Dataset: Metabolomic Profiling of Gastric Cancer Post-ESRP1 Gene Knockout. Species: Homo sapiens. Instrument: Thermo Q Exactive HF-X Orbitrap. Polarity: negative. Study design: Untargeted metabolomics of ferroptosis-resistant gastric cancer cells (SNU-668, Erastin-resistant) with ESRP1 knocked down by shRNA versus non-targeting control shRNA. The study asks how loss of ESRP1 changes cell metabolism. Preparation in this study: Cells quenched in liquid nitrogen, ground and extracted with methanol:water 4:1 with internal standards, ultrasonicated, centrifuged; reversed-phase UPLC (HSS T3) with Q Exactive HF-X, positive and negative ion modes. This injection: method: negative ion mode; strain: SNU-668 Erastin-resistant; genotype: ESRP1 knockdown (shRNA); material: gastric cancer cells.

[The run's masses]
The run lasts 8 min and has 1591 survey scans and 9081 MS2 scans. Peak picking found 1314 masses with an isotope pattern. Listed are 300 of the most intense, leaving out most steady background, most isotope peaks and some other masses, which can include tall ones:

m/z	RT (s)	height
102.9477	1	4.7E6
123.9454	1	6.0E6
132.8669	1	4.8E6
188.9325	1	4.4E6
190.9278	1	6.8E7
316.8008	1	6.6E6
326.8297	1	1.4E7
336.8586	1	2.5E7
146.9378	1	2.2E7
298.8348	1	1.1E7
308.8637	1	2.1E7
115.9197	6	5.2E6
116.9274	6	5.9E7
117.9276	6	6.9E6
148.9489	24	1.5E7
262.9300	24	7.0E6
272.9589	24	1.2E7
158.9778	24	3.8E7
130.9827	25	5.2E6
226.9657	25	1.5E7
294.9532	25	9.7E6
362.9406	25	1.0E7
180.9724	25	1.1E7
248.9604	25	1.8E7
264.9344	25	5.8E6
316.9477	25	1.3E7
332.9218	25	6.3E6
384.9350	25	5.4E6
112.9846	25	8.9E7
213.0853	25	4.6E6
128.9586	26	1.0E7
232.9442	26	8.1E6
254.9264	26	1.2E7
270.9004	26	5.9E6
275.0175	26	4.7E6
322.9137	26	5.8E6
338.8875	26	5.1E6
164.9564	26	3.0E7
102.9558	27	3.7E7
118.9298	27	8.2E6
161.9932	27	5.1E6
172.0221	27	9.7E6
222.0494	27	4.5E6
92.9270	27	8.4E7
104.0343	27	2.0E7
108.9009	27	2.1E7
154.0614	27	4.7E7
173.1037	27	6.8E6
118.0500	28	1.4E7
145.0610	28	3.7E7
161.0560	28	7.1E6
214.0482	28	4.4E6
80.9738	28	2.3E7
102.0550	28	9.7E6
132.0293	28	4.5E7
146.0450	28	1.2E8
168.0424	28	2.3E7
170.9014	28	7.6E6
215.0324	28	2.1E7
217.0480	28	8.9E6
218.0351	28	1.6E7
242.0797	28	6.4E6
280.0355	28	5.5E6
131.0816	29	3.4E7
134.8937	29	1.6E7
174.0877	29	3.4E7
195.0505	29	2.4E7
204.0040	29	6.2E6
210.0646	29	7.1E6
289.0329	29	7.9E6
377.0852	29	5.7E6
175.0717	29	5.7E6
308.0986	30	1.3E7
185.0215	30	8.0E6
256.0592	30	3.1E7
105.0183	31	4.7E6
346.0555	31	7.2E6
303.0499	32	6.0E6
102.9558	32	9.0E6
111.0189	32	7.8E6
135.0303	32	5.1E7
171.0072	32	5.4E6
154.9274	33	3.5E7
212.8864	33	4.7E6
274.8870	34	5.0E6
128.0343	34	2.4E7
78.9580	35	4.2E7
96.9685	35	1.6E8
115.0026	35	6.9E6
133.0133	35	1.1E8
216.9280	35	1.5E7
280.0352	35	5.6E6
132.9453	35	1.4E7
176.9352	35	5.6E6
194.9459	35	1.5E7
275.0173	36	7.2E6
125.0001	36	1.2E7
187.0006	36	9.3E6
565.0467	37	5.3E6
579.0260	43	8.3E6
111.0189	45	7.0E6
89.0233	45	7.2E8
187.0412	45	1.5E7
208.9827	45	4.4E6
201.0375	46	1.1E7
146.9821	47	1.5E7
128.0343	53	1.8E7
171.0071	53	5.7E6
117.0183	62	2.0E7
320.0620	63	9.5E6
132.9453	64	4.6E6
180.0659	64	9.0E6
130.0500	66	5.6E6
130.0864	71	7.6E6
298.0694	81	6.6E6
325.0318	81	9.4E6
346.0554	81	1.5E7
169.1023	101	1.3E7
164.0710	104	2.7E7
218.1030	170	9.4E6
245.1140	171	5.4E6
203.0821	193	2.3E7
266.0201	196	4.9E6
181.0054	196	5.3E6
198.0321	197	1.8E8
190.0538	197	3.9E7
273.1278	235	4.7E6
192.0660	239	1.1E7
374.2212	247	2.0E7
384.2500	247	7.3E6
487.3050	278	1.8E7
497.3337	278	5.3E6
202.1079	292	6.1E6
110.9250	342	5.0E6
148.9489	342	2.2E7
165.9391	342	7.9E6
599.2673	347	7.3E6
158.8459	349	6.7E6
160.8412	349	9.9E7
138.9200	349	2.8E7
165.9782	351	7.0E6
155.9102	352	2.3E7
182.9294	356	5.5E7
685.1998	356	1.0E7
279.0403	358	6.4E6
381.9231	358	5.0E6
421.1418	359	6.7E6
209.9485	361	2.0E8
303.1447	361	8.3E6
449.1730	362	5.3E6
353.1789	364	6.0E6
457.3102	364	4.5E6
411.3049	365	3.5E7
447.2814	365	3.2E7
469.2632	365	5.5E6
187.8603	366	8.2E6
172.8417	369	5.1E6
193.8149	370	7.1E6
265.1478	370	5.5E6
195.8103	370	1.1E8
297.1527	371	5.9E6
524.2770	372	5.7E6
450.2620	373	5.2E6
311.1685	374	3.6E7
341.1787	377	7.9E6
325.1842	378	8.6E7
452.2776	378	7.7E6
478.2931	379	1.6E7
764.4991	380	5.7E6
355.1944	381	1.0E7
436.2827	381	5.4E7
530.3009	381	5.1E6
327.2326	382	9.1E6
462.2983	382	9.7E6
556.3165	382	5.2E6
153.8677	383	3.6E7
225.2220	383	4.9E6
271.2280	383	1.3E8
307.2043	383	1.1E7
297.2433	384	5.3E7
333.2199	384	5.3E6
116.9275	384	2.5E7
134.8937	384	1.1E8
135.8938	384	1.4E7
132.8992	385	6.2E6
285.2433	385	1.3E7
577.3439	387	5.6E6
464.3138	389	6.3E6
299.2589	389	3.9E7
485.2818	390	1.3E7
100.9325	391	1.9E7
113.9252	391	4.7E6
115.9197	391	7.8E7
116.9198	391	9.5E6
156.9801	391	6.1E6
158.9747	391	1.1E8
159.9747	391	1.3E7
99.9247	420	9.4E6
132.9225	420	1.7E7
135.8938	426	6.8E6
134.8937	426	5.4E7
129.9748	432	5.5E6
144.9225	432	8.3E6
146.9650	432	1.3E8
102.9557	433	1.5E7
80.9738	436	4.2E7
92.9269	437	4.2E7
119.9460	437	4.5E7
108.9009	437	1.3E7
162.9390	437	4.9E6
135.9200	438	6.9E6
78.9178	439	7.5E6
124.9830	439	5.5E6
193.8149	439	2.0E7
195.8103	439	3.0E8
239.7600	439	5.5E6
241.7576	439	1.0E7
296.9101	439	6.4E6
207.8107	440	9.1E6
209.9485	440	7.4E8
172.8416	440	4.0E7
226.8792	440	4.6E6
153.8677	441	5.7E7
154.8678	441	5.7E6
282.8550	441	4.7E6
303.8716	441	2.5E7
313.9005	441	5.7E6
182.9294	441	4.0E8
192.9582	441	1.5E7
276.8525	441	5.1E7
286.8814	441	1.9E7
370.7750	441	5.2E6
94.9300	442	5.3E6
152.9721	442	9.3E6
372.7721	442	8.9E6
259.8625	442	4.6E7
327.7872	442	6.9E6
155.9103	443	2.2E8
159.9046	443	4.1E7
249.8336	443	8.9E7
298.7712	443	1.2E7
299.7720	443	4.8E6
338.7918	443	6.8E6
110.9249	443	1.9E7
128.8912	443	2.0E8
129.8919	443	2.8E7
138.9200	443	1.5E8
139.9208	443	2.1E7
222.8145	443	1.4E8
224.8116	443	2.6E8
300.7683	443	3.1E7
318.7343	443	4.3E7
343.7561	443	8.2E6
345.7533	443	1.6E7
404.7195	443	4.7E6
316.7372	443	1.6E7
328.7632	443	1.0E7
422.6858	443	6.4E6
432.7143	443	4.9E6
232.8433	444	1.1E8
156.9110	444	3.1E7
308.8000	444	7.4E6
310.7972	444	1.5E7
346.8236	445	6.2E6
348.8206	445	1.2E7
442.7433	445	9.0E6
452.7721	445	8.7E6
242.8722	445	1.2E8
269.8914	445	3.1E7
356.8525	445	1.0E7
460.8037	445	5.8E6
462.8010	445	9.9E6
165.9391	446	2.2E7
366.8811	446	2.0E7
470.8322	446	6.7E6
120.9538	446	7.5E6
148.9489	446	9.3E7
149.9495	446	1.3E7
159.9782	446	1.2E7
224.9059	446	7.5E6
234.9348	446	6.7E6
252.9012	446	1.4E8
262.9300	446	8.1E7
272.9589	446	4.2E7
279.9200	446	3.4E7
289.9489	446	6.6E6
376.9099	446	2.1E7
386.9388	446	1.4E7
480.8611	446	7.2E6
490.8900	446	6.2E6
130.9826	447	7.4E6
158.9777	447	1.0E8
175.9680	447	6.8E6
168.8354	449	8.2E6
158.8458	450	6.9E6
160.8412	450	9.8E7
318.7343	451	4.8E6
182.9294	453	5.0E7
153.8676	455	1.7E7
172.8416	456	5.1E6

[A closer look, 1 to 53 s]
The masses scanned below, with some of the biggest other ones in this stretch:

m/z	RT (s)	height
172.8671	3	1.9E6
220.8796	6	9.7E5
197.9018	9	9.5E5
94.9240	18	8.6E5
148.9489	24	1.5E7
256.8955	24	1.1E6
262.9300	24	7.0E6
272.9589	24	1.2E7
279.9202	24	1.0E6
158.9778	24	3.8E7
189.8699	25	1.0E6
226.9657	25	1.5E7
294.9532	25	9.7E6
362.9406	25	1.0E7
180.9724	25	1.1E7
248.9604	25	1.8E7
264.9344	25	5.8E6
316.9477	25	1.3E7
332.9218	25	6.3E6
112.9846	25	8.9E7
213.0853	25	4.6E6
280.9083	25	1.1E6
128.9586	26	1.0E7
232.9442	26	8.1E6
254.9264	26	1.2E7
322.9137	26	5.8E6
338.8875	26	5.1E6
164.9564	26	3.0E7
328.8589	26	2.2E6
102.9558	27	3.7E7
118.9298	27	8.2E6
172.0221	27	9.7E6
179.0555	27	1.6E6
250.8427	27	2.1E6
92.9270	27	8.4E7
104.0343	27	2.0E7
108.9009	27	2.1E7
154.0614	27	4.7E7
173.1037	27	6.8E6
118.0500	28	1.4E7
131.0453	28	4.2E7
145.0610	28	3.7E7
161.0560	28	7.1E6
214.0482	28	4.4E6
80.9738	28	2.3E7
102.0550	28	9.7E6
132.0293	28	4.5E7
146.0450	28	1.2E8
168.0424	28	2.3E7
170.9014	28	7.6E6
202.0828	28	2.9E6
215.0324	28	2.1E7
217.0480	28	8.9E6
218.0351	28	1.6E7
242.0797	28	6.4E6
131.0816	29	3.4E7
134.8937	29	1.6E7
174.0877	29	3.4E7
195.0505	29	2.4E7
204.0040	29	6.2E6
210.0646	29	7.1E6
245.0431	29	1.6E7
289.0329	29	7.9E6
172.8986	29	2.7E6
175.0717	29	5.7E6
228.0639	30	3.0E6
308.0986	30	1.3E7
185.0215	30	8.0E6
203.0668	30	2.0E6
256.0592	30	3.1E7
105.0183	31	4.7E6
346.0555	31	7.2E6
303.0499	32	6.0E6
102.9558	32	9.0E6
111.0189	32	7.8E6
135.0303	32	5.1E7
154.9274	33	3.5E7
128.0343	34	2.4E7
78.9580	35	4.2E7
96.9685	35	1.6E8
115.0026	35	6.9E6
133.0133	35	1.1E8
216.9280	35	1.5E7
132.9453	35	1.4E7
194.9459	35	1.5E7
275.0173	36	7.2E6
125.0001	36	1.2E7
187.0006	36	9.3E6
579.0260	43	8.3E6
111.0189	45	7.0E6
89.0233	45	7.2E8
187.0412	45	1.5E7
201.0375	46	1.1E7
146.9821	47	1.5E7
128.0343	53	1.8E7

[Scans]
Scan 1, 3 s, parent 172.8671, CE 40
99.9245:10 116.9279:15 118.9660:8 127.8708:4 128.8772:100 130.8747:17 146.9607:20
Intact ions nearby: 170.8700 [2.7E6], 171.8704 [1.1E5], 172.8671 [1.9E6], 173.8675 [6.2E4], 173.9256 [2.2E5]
Likely inorganic or metal-containing ion. Estimated probability 0.80.

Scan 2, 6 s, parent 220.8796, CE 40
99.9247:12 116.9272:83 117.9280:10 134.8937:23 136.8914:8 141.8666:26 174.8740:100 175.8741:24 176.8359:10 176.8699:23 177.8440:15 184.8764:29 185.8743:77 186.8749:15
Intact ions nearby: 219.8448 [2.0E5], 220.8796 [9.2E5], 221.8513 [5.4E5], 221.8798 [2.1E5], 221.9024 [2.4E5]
Likely inorganic or metal-containing ion. Estimated probability 0.80.

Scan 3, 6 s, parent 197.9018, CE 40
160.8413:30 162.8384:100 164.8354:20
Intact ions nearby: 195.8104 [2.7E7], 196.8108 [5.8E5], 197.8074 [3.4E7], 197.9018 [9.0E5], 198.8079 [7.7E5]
Likely inorganic or metal-containing ion. Estimated probability 0.80. The spectrum may be mixed.

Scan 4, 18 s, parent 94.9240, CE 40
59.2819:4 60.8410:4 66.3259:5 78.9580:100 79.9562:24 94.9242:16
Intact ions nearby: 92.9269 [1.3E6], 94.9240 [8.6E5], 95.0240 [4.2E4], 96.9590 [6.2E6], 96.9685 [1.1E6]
Likely inorganic or metal-containing ion. This scan alone may not settle the call. Estimated probability 0.78.

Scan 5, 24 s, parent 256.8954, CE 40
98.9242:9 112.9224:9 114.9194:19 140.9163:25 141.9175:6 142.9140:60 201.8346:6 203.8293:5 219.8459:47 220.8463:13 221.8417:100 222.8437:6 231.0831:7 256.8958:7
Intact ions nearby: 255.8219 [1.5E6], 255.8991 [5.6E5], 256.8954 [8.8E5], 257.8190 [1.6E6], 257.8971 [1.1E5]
Likely inorganic or metal-containing ion. Estimated probability 0.80.

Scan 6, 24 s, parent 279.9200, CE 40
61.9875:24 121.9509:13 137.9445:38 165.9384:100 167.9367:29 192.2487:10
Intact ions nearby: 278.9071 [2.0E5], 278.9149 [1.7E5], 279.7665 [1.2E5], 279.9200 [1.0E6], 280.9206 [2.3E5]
Likely inorganic or metal-containing ion. Estimated probability 0.80.

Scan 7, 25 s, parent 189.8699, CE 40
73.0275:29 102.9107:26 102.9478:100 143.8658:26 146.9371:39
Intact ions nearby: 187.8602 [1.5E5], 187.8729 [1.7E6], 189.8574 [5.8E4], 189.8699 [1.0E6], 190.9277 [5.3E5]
Likely inorganic or metal-containing ion. Estimated probability 0.80.

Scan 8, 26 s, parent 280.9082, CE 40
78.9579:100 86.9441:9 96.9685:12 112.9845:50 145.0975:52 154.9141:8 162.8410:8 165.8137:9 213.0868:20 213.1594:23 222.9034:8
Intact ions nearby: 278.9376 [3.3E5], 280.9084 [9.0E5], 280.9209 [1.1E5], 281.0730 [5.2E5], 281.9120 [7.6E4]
Likely inorganic or metal-containing ion. Estimated probability 0.80.

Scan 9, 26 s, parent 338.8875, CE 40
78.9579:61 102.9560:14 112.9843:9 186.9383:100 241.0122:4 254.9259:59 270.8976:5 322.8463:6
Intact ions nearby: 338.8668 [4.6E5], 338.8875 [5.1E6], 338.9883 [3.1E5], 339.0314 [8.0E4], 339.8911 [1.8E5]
Likely inorganic or metal-containing ion. Estimated probability 0.80.

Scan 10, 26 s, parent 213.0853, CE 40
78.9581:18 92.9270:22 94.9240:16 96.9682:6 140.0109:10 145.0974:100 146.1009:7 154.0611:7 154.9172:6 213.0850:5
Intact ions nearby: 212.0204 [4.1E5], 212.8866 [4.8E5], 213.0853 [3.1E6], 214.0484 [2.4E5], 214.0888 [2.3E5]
Not annotated.

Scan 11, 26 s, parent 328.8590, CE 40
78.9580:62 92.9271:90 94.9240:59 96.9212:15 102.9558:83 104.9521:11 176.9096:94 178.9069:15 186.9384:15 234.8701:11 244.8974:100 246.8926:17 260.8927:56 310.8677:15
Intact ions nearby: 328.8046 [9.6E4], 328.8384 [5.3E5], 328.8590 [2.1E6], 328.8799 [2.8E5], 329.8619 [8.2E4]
Likely inorganic or metal-containing ion. Estimated probability 0.80.

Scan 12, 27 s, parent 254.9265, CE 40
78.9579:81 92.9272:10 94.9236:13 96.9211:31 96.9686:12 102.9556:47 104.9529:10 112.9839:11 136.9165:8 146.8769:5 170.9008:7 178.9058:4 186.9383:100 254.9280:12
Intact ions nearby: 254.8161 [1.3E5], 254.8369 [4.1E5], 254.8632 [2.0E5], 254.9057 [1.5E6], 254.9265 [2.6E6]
Likely inorganic or metal-containing ion. Estimated probability 0.80.

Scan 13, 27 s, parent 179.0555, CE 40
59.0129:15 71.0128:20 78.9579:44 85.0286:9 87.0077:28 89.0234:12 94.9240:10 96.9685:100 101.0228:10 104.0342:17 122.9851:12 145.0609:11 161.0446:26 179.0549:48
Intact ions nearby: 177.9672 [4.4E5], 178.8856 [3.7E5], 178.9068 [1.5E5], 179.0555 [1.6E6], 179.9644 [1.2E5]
The ion is C6H11O6-. Some main peaks are unassigned, so the spectrum may be mixed.

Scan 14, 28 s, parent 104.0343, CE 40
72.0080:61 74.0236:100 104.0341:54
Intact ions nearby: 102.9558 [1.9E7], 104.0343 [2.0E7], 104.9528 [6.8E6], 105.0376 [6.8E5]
Mass differences fit CH2O to 74.0236, CH4O to 72.0080.

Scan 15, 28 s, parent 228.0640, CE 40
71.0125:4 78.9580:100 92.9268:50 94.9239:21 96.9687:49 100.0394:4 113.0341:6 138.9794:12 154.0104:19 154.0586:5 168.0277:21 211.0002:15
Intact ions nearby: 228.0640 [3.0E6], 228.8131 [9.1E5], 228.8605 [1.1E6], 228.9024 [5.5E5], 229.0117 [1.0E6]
C6H15NO6P-; most likely C6H16NO6P as [M-H]-. No structure assigned. Estimated probability 0.90.
Peak assignments: 138.9794 C2H4O5P- loss of C4H11NO | 100.0394 C4H6NO2- | 96.9687 H2O4P- | 78.9580 O3P- | 71.0125 C3H3O2-
Chance of each structure for C6H16NO6P [M-H]-: CCNCC(O)C(O)COP(=O)(O)O (in silico) (11%) | O=P(O)(O)OCC(O)CNCCCO (6%) | CC(CO)NCC(O)COP(=O)(O)O (in silico) (3%) | something else (80%)

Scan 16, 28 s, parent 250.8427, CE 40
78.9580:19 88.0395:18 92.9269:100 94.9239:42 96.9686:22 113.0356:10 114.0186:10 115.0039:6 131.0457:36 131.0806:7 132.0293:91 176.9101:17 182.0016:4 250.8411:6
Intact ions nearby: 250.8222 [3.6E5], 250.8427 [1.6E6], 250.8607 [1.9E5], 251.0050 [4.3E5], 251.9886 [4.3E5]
Unassigned.

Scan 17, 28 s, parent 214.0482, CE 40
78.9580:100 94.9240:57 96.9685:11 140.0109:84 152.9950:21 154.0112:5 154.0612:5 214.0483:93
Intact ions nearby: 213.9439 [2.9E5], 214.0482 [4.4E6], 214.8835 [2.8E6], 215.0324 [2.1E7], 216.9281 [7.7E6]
The ion is C5H13NO6P-. Estimated probability 1.00.
Peak assignments: 214.0483 C5H13NO6P- (precursor) | 152.9950 C3H6O5P- loss of C2H7NO | 140.0109 C2H7NO4P- loss of C3H6O2 | 96.9685 H2O4P- | 78.9580 O3P-

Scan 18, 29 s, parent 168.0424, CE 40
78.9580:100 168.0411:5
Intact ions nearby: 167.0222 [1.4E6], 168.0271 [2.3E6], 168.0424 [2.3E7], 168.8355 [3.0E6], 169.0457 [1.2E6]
Tentatively Demanyl phosphate, CN(C)CCOP(=O)(O)O (C4H12NO4P, [M-H]-). Estimated probability 0.67. Class: Organic phosphoric acids and derivatives.
Peak assignments: 168.0411 C4H11NO4P- (precursor) | 78.9580 O3P- loss of C4H11NO
Chance of each structure for C4H12NO4P [M-H]-: Demanyl phosphate, CN(C)CCOP(=O)(O)O (67%) | something else (33%)

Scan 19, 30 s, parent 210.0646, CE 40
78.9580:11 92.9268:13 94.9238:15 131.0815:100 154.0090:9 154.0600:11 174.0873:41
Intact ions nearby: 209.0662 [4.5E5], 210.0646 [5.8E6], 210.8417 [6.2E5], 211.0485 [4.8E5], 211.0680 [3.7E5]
Citrulline, NC(=O)NCCCC(N)C(=O)O; C6H13N3O3, [M+Cl]-. No standard was run. Estimated probability 0.98. Class: Carboxylic acids and derivatives.
Peak assignments: 174.0873 C6H12N3O3- loss of HCl | 131.0815 C5H11N2O2- loss of CH2ClNO | 78.9580 CClO2-
Chance of each structure for C6H13N3O3 [M+Cl]-: Citrulline, NC(=O)NCCCC(N)C(=O)O (98%) | something else (2%)

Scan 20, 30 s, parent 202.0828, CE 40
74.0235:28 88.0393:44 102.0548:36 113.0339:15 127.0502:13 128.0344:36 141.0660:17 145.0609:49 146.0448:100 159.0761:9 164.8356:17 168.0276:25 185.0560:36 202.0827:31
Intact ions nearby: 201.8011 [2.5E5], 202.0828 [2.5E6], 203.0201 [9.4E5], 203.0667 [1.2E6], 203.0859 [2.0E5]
C7H12N3O4-; most likely C7H13N3O4 as [M-H]-. No structure assigned. Estimated probability 0.90.
Peak assignments: 202.0827 C7H12N3O4- (precursor) | 185.0560 C7H9N2O4- loss of NH3 | 159.0761 C6H11N2O3- loss of HNCO | 146.0448 C5H8NO4- loss of C2H4N2 | 145.0609 C5H9N2O3- loss of C2H3NO | 141.0660 C6H9N2O2- loss of CH3NO2 | 128.0344 C5H6NO3- loss of C2H6N2O | 127.0502 C5H7N2O2- loss of C2H5NO2 | 102.0548 C4H8NO2- | 88.0393 C3H6NO2- | 74.0235 C2H4NO2-

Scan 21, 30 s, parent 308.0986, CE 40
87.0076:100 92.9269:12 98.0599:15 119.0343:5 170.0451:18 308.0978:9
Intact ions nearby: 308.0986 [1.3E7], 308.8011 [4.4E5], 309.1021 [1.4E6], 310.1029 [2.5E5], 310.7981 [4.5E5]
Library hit: N-acetylneuraminate; C11H19NO9; [M-H]-; CC(=O)NC1C(O)CC(O)(C(=O)O)OC1C(O)C(O)CO. Could also be Aceneuramic acid (CC(=O)NC(C(O)CC(=O)C(=O)O)C(O)C(O)C(O)CO).
Peak assignments: 308.0978 C11H18NO9- (precursor) | 170.0451 C7H8NO4- | 119.0343 C4H7O4- | 98.0599 C5H8NO- | 87.0076 C3H3O3-

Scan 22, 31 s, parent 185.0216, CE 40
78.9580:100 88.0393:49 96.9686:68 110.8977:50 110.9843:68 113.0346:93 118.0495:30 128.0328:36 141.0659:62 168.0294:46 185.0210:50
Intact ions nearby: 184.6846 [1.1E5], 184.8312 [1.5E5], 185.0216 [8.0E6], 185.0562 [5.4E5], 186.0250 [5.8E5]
The ion is C4H10O6P-. This ion alone may not settle the call.

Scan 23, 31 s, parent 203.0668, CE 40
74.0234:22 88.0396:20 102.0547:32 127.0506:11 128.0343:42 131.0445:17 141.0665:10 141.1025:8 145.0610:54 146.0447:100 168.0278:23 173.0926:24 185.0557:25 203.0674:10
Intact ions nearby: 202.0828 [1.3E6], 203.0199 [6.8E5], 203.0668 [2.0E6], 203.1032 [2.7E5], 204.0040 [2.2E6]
C7H11N2O5-; most likely C7H12N2O5 as [M-H]-. No structure assigned. Estimated probability 0.94. Class: Carboxylic acids and derivatives.
Peak assignments: 203.0674 C7H11N2O5- (precursor) | 185.0557 C7H9N2O4- loss of H2O | 146.0447 C5H8NO4- loss of C2H3NO | 145.0610 C5H9N2O3- loss of C2H2O2 | 141.0665 C6H9N2O2- loss of CH2O3 | 131.0445 C4H7N2O3- loss of C3H4O2 | 128.0343 C5H6NO3- loss of C2H5NO2 | 127.0506 C5H7N2O2- loss of C2H4O3 | 102.0547 C4H8NO2- | 88.0396 C3H6NO2- | 74.0234 C2H4NO2-
Chance of each structure for C7H12N2O5 [M-H]-: glycyl-glutamate, NCC(=O)NC(CCC(=O)O)C(=O)O (49%) | something else (51%)

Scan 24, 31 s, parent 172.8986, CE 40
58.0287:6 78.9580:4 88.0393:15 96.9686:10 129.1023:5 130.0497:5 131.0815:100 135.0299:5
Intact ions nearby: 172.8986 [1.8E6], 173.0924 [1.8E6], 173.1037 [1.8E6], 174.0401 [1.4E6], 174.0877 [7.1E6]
Unassigned. The spectrum may be mixed.

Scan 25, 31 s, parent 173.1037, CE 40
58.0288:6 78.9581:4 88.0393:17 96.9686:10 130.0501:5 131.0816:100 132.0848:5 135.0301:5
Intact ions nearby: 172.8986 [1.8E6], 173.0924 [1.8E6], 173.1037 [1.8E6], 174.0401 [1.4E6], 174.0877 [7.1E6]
C6H13N4O2-; most likely C6H14N4O2 as [M-H]-. No structure assigned. Estimated probability 0.96.
Peak assignments: 131.0816 C5H11N2O2- loss of CH2N2 | 88.0393 C3H6NO2- loss of C3H7N3 | 58.0288 C2H4NO-
Chance of each structure for C6H14N4O2 [M-H]-: Arginine, NC(N)=NCCCC(N)C(=O)O (17%) | 3-amino-5-(diaminomethylideneamino)pentanoic acid, N=C(N)NCCC(N)CC(=O)O (3%) | something else (80%)

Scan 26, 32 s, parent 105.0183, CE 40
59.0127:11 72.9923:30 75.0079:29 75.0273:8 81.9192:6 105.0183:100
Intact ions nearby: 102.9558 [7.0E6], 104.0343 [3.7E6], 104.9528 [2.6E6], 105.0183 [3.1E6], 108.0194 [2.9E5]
Ion formula probably C3H5O4-. Estimated probability 0.85.
Peak assignments: 105.0183 C3H5O4- (precursor) | 75.0079 C2H3O3- loss of CH2O | 72.9923 C2HO3- loss of CH4O | 59.0127 C2H3O2- loss of CH2O2

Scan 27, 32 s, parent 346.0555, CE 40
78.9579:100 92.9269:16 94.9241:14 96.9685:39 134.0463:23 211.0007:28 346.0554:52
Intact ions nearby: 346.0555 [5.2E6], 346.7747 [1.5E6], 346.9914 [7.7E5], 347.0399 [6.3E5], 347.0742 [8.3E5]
The ion is C10H13N5O7P-. Estimated probability 1.00.
Peak assignments: 346.0554 C10H13N5O7P- (precursor) | 134.0463 C5H4N5- | 96.9685 H2O4P- | 78.9579 O3P-

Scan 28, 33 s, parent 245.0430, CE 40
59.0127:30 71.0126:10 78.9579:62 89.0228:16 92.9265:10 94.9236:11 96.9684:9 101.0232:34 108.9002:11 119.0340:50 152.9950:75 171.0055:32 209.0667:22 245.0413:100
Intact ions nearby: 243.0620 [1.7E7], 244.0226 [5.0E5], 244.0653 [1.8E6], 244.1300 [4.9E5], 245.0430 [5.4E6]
The ion is C6H14O8P-. Estimated probability 0.97.
Peak assignments: 245.0413 C6H14O8P- (precursor) | 171.0055 C3H8O6P- loss of C3H6O2 | 152.9950 C3H6O5P- loss of C3H8O3 | 119.0340 C4H7O4- | 101.0232 C4H5O3- | 96.9684 H2O4P- | 78.9579 O3P- | 71.0126 C3H3O2- | 59.0127 C2H3O2-

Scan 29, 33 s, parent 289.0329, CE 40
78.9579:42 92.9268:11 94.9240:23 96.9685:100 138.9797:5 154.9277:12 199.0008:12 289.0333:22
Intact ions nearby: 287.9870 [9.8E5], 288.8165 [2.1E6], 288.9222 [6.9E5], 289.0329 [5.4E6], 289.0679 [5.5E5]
C7H14O10P-; most likely C7H15O10P as [M-H]-. No structure assigned. Estimated probability 0.99.
Peak assignments: 289.0333 C7H14O10P- (precursor) | 199.0008 C4H8O7P- loss of C3H6O3 | 138.9797 C2H4O5P- | 96.9685 H2O4P- | 78.9579 O3P-
Chance of each structure for C7H15O10P [M-H]-: O=CC(O)C(O)C(O)C(O)C(O)COP(=O)(O)O (11%) | O=P(O)(O)OCC1OC(O)(CO)C(O)C(O)C1O (6%) | something else (83%)

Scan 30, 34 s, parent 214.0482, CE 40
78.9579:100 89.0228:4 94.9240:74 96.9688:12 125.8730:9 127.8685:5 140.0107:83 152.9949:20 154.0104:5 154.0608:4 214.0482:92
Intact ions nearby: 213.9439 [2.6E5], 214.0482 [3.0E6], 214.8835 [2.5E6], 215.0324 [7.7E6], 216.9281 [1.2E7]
Comes out with scan 18, and together they fit one molecule, C4H12NO4P, as [M-H]- there and [M+HCOO]- here. The ion is then C5H13NO6P-.
Peak assignments: 214.0482 C5H13NO6P- (precursor) | 152.9949 C3H6O5P- loss of C2H7NO | 140.0107 C2H7NO4P- loss of C3H6O2 | 96.9688 H2O4P- | 78.9579 O3P-

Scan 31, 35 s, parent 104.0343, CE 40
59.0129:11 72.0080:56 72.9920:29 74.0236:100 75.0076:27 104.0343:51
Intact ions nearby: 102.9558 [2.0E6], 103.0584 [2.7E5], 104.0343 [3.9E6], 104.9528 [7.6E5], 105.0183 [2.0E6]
C3H6NO3-; most likely C3H7NO3 as [M-H]-. No structure assigned. Estimated probability 0.90.
Peak assignments: 104.0343 C3H6NO3- (precursor) | 75.0076 C2H3O3- loss of CH3N | 74.0236 C2H4NO2- loss of CH2O | 72.9920 C2HO3- loss of CH5N | 72.0080 C2H2NO2- loss of CH4O | 59.0129 C2H3O2- loss of CH3NO
Chance of each structure for C3H7NO3 [M-H]-: SERINE, NC(CO)C(=O)O (34%) | 2,3-dihydroxypropanamide, NC(=O)C(O)CO (13%) | something else (53%)

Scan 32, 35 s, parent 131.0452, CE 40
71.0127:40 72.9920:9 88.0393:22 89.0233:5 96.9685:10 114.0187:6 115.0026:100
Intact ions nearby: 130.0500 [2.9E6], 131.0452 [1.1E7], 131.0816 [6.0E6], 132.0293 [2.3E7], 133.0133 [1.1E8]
Mass differences fit HNCO to 88.0393.

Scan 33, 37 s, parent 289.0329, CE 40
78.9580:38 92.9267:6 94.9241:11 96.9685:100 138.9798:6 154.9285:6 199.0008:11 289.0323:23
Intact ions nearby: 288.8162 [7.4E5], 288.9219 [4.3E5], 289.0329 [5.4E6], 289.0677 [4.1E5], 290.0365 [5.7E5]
C7H14O10P-; most likely C7H15O10P as [M-H]-. No structure assigned. Estimated probability 0.99. Class: Organooxygen compounds.
Peak assignments: 289.0323 C7H14O10P- (precursor) | 199.0008 C4H8O7P- loss of C3H6O3 | 138.9798 C2H4O5P- | 96.9685 H2O4P- | 78.9580 O3P-
Chance of each structure for C7H15O10P [M-H]-: O=CC(O)C(O)C(O)C(O)C(O)COP(=O)(O)O (11%) | O=P(O)(O)OCC1OC(O)(CO)C(O)C(O)C1O (6%) | something else (83%)

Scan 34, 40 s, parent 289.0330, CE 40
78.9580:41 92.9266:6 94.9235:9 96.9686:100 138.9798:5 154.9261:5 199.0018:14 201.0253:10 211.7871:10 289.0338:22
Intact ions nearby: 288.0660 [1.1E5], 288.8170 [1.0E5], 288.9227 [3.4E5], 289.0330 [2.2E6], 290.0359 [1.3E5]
C7H14O10P-; most likely C7H15O10P as [M-H]-. No structure assigned. Estimated probability 0.98.
Peak assignments: 289.0338 C7H14O10P- (precursor) | 138.9798 C2H4O5P- | 96.9686 H2O4P- | 78.9580 O3P-
Chance of each structure for C7H15O10P [M-H]-: O=CC(O)C(O)C(O)C(O)C(O)COP(=O)(O)O (11%) | O=P(O)(O)OCC1OC(O)(CO)C(O)C(O)C1O (6%) | something else (83%)

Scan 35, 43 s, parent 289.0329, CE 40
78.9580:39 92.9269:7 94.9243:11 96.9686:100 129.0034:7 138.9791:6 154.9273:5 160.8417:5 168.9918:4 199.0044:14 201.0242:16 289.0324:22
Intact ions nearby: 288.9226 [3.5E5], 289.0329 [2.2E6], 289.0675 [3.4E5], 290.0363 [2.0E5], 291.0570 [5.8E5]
C7H14O10P-; most likely C7H15O10P as [M-H]-. No structure assigned. Estimated probability 0.98. Class: Organooxygen compounds.
Peak assignments: 289.0324 C7H14O10P- (precursor) | 138.9791 C2H4O5P- | 96.9686 H2O4P- | 78.9580 O3P-
Chance of each structure for C7H15O10P [M-H]-: O=CC(O)C(O)C(O)C(O)C(O)COP(=O)(O)O (11%) | O=P(O)(O)OCC1OC(O)(CO)C(O)C(O)C1O (6%) | something else (83%)

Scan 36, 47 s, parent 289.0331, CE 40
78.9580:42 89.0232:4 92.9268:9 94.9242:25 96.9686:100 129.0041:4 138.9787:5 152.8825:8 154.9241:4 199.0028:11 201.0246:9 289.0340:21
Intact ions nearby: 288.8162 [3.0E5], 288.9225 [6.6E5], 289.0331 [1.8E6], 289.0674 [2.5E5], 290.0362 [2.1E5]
C7H14O10P-; most likely C7H15O10P as [M-H]-. No structure assigned. Estimated probability 0.98. Class: Organooxygen compounds.
Peak assignments: 289.0340 C7H14O10P- (precursor) | 138.9787 C2H4O5P- | 96.9686 H2O4P- | 89.0232 C3H5O3- | 78.9580 O3P-
Chance of each structure for C7H15O10P [M-H]-: O=CC(O)C(O)C(O)C(O)C(O)COP(=O)(O)O (11%) | O=P(O)(O)OCC1OC(O)(CO)C(O)C(O)C1O (6%) | something else (83%)

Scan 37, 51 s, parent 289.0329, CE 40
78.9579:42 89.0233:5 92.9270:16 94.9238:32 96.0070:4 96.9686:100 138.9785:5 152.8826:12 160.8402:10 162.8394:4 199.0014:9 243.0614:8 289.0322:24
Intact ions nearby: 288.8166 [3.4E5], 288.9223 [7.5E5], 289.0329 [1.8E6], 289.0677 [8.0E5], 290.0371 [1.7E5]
C7H14O10P-; most likely C7H15O10P as [M-H]-. No structure assigned. Estimated probability 0.93. Class: Organooxygen compounds. This scan alone may not settle the call. The spectrum may be mixed.
Peak assignments: 289.0322 C7H14O10P- (precursor) | 138.9785 C2H4O5P- | 96.9686 H2O4P- | 89.0233 C3H5O3- | 78.9579 O3P-

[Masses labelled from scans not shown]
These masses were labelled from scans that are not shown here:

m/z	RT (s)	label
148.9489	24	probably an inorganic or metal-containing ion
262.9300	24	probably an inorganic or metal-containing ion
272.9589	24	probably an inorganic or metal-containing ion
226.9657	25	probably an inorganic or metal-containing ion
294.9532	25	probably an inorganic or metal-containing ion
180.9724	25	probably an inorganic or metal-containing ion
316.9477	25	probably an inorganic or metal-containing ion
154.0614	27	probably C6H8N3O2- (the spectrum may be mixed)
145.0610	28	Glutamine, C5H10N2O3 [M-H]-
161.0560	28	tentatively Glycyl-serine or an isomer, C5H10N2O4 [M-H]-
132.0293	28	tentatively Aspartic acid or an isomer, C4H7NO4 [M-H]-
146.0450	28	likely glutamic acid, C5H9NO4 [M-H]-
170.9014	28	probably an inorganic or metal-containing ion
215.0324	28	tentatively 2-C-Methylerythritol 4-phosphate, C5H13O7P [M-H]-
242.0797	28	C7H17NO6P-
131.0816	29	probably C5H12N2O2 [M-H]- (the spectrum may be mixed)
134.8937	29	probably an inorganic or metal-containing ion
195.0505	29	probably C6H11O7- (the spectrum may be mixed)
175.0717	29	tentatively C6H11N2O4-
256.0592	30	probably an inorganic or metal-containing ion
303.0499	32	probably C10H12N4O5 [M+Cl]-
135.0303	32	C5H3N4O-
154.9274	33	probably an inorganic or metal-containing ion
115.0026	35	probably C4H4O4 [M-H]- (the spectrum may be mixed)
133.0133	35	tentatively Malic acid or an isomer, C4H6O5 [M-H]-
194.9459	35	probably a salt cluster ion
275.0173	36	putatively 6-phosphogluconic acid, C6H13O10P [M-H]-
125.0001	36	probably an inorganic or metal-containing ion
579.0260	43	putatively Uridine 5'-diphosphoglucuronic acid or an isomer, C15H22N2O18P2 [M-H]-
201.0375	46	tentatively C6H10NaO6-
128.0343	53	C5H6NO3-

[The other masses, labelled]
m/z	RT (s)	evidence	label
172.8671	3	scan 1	probably an inorganic or metal-containing ion
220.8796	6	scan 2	probably an inorganic or metal-containing ion
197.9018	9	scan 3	probably an inorganic or metal-containing ion
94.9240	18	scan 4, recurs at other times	probably an inorganic or metal-containing ion (perhaps background, or a peak's tail)
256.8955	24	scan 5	probably an inorganic or metal-containing ion
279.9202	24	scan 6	probably an inorganic or metal-containing ion
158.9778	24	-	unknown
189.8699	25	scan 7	probably an inorganic or metal-containing ion
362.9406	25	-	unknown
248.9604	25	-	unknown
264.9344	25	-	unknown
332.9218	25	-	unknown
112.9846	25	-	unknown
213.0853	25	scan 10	unknown
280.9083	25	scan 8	probably an inorganic or metal-containing ion
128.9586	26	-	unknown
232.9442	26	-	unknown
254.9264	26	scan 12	probably an inorganic or metal-containing ion
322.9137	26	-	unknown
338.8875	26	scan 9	probably an inorganic or metal-containing ion
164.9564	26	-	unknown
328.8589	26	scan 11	probably an inorganic or metal-containing ion
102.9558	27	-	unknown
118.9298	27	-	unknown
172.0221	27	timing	probably [M-H+HCOONa]- of the molecule that gives 104.0343 (C3H7NO3)
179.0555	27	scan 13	probably C6H11O6- (the spectrum may be mixed)
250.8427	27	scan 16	unknown
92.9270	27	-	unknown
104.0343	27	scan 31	probably C3H7NO3 [M-H]-
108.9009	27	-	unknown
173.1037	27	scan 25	probably C6H14N4O2 [M-H]-
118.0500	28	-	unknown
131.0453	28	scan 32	unknown
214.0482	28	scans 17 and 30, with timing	probably [M+HCOO]- of the molecule that gives 168.0424 (tentatively Demanyl phosphate)
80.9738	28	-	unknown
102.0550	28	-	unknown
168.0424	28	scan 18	tentatively Demanyl phosphate, C4H12NO4P [M-H]-
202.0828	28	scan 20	probably C7H13N3O4 [M-H]-
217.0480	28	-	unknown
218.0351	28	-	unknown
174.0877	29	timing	probably [M-H]- of the molecule that gives 210.0646 (Citrulline)
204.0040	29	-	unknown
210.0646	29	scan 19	Citrulline, C6H13N3O3 [M+Cl]-
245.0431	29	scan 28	C6H14O8P-
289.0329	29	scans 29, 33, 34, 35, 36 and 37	probably C7H15O10P [M-H]-
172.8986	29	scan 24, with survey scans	probably an isotope peak of 170.9014
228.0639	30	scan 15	probably C6H16NO6P [M-H]-
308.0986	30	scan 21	putatively N-acetylneuraminate or an isomer, C11H19NO9 [M-H]-
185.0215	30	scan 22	probably C4H10O6P-
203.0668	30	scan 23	probably C7H12N2O5 [M-H]-
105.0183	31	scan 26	tentatively C3H5O4-
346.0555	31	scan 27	C10H13N5O7P-
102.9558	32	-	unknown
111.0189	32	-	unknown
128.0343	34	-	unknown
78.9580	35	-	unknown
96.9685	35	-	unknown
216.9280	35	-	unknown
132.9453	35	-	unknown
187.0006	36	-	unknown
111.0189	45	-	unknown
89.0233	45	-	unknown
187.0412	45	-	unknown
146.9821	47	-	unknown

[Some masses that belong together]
- At 27 s, 2 masses probably come from one molecule, C3H7NO3: 104.0343 [M-H]- and 172.0221 [M-H+HCOONa]-.
- At 28 s, 2 masses probably come from one molecule, tentatively Demanyl phosphate (C4H12NO4P): 168.0424 [M-H]- and 214.0482 [M+HCOO]-.
- At 29 s, 2 masses probably come from one molecule, Citrulline (C6H13N3O3): 210.0646 [M+Cl]- and 174.0877 [M-H]-.